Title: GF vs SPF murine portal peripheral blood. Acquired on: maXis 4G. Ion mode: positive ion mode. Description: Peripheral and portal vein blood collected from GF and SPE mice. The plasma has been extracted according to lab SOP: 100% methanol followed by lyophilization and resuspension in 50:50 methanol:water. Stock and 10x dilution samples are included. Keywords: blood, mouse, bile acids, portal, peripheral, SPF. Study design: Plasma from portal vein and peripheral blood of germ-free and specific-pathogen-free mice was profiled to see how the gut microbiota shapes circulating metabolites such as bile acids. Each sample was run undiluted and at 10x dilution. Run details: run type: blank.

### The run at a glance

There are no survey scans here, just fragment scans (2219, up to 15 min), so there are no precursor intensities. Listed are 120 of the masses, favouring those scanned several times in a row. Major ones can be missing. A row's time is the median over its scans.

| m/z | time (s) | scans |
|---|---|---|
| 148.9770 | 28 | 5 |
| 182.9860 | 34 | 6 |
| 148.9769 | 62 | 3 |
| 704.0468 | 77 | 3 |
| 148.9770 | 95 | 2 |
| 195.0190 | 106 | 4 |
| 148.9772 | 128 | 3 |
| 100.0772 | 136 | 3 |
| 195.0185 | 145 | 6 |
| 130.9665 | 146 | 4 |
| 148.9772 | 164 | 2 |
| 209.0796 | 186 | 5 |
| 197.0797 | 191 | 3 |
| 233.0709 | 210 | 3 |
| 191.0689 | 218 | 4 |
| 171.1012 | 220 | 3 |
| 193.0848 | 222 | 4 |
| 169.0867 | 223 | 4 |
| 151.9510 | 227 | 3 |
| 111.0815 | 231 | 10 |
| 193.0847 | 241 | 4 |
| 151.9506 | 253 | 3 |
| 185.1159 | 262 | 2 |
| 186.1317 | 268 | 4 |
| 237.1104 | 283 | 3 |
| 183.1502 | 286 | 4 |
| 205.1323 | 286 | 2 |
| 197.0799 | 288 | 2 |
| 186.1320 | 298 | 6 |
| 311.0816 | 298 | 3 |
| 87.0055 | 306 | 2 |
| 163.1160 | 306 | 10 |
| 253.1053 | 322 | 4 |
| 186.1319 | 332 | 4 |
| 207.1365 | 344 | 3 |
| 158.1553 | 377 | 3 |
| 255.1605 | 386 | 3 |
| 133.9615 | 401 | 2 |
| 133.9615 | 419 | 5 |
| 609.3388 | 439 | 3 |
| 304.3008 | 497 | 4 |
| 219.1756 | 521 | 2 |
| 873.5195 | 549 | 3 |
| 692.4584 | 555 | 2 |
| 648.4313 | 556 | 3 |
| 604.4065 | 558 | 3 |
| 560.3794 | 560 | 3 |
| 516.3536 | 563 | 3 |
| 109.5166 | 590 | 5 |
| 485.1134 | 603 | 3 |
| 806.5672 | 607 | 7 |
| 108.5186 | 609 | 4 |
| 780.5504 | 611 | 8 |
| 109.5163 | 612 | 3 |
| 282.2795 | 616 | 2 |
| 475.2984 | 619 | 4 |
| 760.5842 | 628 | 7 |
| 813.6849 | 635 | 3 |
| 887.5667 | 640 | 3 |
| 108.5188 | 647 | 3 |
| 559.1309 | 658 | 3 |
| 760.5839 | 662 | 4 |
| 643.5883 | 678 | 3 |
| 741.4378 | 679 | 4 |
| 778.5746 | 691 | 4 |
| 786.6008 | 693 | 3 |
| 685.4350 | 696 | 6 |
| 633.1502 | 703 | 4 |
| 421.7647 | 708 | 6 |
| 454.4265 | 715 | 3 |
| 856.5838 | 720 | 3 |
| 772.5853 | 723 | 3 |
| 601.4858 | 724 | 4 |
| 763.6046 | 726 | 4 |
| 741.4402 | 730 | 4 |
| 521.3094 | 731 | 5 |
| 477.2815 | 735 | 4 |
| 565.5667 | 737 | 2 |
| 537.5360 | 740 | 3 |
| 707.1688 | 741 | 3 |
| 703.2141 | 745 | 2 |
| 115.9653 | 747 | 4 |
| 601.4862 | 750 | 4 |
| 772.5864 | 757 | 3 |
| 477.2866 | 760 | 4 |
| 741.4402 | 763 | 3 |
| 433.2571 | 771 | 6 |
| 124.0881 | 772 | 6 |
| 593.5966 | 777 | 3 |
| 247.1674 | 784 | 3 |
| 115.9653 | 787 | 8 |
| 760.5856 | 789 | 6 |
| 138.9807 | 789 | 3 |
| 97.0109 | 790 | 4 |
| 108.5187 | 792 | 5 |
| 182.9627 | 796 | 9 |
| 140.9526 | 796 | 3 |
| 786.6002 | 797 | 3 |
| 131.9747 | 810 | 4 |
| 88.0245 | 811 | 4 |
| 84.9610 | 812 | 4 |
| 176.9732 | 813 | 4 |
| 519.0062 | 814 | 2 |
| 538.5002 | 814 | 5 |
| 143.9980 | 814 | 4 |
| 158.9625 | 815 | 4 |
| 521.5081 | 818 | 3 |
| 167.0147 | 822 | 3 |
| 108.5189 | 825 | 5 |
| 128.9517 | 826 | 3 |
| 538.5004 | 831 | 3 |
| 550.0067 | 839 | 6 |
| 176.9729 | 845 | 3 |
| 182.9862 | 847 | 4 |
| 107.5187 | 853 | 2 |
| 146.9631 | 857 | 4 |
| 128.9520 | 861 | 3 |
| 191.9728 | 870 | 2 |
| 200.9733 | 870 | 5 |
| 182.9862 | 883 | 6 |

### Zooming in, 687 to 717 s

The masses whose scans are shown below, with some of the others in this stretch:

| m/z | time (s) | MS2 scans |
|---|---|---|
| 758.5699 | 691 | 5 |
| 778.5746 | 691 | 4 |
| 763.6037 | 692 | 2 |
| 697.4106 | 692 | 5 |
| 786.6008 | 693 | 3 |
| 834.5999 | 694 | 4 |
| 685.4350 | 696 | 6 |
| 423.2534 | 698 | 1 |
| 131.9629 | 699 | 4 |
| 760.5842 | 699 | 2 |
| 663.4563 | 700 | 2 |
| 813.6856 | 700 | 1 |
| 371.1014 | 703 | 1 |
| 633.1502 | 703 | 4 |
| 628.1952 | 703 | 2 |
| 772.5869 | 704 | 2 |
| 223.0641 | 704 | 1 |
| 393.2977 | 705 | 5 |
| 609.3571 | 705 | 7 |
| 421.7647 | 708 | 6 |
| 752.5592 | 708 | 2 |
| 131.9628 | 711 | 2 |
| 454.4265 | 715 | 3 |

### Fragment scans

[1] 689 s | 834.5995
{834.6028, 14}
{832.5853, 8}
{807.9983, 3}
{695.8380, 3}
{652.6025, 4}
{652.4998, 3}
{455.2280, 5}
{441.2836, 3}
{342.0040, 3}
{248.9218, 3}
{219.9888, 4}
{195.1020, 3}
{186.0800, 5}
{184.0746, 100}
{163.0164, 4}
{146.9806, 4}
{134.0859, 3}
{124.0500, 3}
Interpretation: Likely the lipid PC 40:6 (C48H84NO8P, [M+H]+). Estimated probability 0.75.
Fragment ions:
834.6028 = precursor
184.0746 = C5H15NO4P+

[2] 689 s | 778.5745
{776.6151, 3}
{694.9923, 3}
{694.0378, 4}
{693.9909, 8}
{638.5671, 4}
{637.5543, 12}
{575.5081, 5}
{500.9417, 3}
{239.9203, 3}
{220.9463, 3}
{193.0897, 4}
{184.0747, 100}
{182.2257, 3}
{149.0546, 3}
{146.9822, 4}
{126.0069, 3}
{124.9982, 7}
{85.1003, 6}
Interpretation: Tentative composition C45H81NO7P+. Estimated probability 0.87. Likely class: Glycerophospholipids.
Fragment ions:
575.5081 = C37H67O4+
184.0747 = C5H15NO4P+

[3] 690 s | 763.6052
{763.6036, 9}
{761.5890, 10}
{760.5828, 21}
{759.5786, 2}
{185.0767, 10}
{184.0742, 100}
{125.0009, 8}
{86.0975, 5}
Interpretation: A weak lead: PC 34:0, C42H84NO8P, [M+H]+. What was isolated is the M+1 isotope of that ion. Estimated probability 0.67.

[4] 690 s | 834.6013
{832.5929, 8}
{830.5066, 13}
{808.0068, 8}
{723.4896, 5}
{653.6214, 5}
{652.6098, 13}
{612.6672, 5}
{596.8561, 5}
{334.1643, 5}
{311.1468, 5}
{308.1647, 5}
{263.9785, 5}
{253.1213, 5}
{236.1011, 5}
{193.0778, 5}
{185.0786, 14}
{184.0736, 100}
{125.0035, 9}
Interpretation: Ion C48H85NO8P+, likely [M+H]+ of C48H84NO8P; structure open. Estimated probability 0.93. Likely class: Glycerophospholipids.
Fragment ions:
652.6098 = C44H78NO2+
334.1643 = C11H29NO8P+
311.1468 = C23H19O+
253.1213 = C10H22O5P+
184.0736 = C5H15NO4P+

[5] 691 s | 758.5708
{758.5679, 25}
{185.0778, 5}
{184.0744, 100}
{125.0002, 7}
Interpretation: A weak lead: PC 34:2, C42H80NO8P, [M+H]+. Estimated probability 0.54.
Fragment ions:
758.5679 = precursor
184.0744 = C5H15NO4P+
125.0002 = C2H6O4P+

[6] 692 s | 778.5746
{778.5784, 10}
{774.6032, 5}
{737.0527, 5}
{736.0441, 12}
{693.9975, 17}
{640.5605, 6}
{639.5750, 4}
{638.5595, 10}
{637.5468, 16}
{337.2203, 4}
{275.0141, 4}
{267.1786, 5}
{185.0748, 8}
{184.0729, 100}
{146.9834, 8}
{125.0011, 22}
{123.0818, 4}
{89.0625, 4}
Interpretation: Tentative composition C45H81NO7P+.

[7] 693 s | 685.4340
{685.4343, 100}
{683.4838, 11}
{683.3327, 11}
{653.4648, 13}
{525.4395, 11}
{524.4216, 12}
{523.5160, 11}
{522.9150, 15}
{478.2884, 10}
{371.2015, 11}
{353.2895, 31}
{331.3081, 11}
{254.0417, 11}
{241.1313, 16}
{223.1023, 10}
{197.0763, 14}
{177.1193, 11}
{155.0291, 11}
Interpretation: Unknown.

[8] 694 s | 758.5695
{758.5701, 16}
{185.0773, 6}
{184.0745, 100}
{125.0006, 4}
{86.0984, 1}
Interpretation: A weak lead: PC 34:2, C42H80NO8P, [M+H]+. Estimated probability 0.54.
Fragment ions:
758.5701 = precursor
184.0745 = C5H15NO4P+
125.0006 = C2H6O4P+

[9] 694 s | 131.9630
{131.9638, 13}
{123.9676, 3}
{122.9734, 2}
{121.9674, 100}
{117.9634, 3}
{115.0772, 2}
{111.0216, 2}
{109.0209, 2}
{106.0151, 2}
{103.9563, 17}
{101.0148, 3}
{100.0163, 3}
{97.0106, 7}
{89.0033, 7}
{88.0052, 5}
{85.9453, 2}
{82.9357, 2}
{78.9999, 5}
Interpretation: Reads as inorganic or metal-containing ion. Estimated probability 0.80.

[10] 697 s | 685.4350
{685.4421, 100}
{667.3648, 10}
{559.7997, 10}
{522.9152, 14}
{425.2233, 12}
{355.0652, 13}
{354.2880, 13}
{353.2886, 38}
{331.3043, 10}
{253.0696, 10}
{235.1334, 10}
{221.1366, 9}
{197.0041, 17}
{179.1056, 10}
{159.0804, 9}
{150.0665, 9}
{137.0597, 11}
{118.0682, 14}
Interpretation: Tentative composition C42H63NaO4P+. Another ion of the same compound would help confirm this.

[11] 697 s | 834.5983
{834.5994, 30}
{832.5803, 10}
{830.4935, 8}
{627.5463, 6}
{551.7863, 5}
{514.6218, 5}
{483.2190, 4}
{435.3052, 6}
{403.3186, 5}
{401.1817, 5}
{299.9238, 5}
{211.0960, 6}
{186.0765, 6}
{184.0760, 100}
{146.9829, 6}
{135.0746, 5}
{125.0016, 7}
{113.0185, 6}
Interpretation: Likely the lipid PC 40:6 (C48H84NO8P, [M+H]+). Estimated probability 0.82.
Fragment ions:
834.5994 = precursor
483.2190 = C24H36O8P+
186.0765 = C8H12NO4+
184.0760 = C12H10NO+

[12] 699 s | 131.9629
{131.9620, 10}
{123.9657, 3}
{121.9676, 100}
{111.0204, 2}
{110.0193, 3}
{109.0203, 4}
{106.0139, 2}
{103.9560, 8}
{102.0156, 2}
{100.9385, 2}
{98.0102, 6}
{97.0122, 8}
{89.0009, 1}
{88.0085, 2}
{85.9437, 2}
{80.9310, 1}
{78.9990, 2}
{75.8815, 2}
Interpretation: Reads as inorganic or metal-containing ion. Estimated probability 0.80.

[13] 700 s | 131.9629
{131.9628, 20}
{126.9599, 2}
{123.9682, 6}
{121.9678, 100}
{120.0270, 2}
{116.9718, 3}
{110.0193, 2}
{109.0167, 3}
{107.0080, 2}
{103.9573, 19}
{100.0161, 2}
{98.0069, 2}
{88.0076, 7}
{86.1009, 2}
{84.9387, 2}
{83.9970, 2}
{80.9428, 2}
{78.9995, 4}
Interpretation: Reads as inorganic or metal-containing ion. Estimated probability 0.80.

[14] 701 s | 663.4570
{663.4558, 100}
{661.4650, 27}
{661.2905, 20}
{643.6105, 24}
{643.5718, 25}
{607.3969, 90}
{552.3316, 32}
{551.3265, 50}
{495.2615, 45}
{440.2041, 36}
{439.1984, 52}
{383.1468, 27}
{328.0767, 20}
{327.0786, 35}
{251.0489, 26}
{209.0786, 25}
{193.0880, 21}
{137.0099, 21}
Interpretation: Composition C42H64O4P+; not identified further. A better scan would help confirm this.

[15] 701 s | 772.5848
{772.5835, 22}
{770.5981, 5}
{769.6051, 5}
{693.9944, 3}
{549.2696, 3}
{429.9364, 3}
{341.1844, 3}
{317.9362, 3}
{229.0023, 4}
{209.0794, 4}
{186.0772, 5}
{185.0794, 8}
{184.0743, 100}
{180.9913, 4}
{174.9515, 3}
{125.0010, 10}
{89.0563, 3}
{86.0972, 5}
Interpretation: Composition C43H83NO8P+; not identified further. Estimated probability 0.99. Likely class: Glycerophospholipids.
Fragment ions:
772.5835 = precursor
184.0743 = C5H15NO4P+
125.0010 = C2H6O4P+
86.0972 = C5H12N+

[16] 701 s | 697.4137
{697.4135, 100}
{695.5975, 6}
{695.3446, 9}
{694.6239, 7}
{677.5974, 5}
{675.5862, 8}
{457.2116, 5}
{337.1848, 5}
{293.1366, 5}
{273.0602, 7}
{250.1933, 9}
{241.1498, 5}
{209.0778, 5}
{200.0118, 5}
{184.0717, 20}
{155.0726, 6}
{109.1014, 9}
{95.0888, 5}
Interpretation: Not annotated.

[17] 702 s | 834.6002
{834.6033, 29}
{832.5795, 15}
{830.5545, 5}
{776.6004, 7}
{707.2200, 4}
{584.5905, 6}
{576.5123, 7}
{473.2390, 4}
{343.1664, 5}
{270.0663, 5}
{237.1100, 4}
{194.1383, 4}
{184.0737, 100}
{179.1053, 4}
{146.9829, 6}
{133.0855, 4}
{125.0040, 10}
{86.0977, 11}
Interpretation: Likely the lipid PC 40:6 (C48H84NO8P, [M+H]+). Estimated probability 0.88.
Fragment ions:
834.6033 = precursor
776.6004 = C46H83NO6P+ loss of C2H2O2
576.5123 = C33H71NO4P+
184.0737 = C5H15NO4P+
86.0977 = C5H12N+

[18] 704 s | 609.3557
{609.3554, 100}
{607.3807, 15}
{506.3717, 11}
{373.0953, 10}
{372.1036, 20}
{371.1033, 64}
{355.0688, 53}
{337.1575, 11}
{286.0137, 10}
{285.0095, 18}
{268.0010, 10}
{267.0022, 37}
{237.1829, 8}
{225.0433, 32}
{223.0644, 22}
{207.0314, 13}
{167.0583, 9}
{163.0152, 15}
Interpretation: Reads as siloxane background ion. A better scan would help confirm this. Estimated probability 0.93.

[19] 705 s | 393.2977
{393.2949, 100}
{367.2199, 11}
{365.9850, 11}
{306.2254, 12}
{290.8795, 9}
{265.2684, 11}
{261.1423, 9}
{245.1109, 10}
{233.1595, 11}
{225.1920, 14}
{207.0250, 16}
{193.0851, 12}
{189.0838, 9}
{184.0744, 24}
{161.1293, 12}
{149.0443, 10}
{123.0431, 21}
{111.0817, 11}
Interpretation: Unassigned.

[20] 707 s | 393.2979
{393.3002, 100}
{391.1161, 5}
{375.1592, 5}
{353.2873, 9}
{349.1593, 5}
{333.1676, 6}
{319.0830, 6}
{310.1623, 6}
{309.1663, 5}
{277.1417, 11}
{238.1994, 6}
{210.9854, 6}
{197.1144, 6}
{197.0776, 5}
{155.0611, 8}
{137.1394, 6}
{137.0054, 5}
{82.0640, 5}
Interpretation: Tentative composition C22H42NaO4+. A better scan would help confirm this.

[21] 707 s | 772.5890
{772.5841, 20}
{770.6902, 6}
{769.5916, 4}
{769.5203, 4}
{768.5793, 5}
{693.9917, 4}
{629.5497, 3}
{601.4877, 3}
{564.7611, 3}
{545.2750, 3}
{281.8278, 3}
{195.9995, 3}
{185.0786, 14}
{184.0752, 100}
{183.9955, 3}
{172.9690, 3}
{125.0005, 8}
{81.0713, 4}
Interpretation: Tentative composition C43H83NO8P+. Estimated probability 0.75. Likely class: Glycerophospholipids.
Fragment ions:
772.5841 = precursor
184.0752 = C5H15NO4P+
125.0005 = C2H6O4P+
81.0713 = C6H9+

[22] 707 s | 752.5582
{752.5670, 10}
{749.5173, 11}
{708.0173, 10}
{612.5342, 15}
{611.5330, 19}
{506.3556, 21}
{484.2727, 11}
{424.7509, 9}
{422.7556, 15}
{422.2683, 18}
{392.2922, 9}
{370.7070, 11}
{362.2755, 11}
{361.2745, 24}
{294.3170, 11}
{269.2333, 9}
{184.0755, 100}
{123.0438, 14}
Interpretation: Tentative composition C43H79NO7P+. Estimated probability 0.84. Likely class: Glycerophospholipids.
Fragment ions:
752.5670 = precursor
506.3556 = C30H51O4P+•
422.2683 = C20H41NO6P+
361.2745 = C23H37O3+
294.3170 = C20H40N+
184.0755 = C5H15NO4P+

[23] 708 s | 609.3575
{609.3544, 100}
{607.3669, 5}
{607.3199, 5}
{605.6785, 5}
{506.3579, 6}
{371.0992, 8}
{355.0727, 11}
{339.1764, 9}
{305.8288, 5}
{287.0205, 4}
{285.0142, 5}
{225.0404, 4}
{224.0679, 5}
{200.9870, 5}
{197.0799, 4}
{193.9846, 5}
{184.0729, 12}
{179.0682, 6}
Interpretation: Reads as siloxane background ion. A better scan would help confirm this. Estimated probability 0.92.

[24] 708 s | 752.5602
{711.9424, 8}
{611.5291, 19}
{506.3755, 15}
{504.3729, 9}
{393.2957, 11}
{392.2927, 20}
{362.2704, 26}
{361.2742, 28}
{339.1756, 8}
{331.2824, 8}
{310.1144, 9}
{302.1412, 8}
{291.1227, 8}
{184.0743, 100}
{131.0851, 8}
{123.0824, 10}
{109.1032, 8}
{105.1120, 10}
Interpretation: Tentative composition C43H79NO7P+. Estimated probability 0.86. Likely class: Glycerophospholipids.
Fragment ions:
392.2927 = C20H43NO4P+
362.2704 = C22H36NO3+
361.2742 = C23H37O3+
302.1412 = C17H20NO4+
184.0743 = C5H15NO4P+

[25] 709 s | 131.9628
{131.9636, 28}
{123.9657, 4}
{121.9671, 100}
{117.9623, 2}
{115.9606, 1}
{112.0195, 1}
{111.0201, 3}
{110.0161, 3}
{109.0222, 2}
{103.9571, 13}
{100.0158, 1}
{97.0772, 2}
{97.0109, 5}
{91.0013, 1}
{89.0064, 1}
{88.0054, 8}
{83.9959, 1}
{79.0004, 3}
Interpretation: Reads as inorganic or metal-containing ion. Estimated probability 0.80.

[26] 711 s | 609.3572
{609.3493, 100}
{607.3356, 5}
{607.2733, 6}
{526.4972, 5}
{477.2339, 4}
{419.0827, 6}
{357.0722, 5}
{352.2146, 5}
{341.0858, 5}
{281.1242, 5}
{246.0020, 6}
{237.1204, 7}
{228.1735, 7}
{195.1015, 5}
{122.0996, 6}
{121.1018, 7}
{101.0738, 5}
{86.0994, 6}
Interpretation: Reads as siloxane background ion. A better scan would help confirm this. Estimated probability 0.90.

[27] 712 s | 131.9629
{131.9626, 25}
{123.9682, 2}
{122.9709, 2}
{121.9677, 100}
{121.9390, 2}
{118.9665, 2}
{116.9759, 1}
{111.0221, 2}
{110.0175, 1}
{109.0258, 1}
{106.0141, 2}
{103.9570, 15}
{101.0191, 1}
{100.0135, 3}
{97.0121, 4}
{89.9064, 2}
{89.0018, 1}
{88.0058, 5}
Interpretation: Reads as inorganic or metal-containing ion. Estimated probability 0.80.

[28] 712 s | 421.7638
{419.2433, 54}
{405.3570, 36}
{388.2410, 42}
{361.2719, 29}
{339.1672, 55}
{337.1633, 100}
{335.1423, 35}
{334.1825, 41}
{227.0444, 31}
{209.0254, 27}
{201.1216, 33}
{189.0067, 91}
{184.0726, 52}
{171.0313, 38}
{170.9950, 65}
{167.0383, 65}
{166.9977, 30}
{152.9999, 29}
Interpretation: No annotation.

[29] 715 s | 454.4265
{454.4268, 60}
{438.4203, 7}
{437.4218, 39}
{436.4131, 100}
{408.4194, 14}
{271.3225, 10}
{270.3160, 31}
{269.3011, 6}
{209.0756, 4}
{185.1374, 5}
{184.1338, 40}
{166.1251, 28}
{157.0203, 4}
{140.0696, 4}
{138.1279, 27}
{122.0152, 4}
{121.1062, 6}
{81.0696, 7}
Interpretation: Composition C28H56NO3+; not identified further. A better scan would help confirm this.

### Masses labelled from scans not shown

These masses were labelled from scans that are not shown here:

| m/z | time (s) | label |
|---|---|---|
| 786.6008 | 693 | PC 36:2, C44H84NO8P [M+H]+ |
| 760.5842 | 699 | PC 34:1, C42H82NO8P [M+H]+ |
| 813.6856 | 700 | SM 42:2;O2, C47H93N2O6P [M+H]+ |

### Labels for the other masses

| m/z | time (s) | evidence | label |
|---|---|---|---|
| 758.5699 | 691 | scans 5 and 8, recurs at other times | tentatively PC 34:2, C42H80NO8P [M+H]+ (perhaps background, or a peak's tail) |
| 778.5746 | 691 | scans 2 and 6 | tentatively C45H81NO7P+ |
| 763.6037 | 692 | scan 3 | perhaps an isotope peak of C42H85NO8P+ |
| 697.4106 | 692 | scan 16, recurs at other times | unknown (perhaps background, or a peak's tail) |
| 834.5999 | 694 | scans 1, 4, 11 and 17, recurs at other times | likely PC 40:6, C48H84NO8P [M+H]+ (perhaps background, or a peak's tail) |
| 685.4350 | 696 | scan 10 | tentatively C42H63NaO4P+ |
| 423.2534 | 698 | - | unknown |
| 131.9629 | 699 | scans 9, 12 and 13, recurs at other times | probably an inorganic or metal-containing ion (perhaps background, or a peak's tail) |
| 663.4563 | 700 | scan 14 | probably C42H64O4P+ |
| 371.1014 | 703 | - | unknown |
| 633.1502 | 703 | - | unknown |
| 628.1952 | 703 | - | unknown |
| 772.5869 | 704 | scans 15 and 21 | C43H83NO8P+ |
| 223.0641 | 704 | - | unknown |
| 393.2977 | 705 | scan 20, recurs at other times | tentatively C22H42NaO4+ (perhaps background, or a peak's tail) |
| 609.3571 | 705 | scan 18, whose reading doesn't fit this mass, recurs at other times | unknown (perhaps background, or a peak's tail) |
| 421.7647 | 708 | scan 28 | unknown |
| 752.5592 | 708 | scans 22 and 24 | tentatively C43H79NO7P+ |
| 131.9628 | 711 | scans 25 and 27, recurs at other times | probably an inorganic or metal-containing ion (perhaps background, or a peak's tail) |
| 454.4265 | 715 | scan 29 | probably C28H56NO3+ |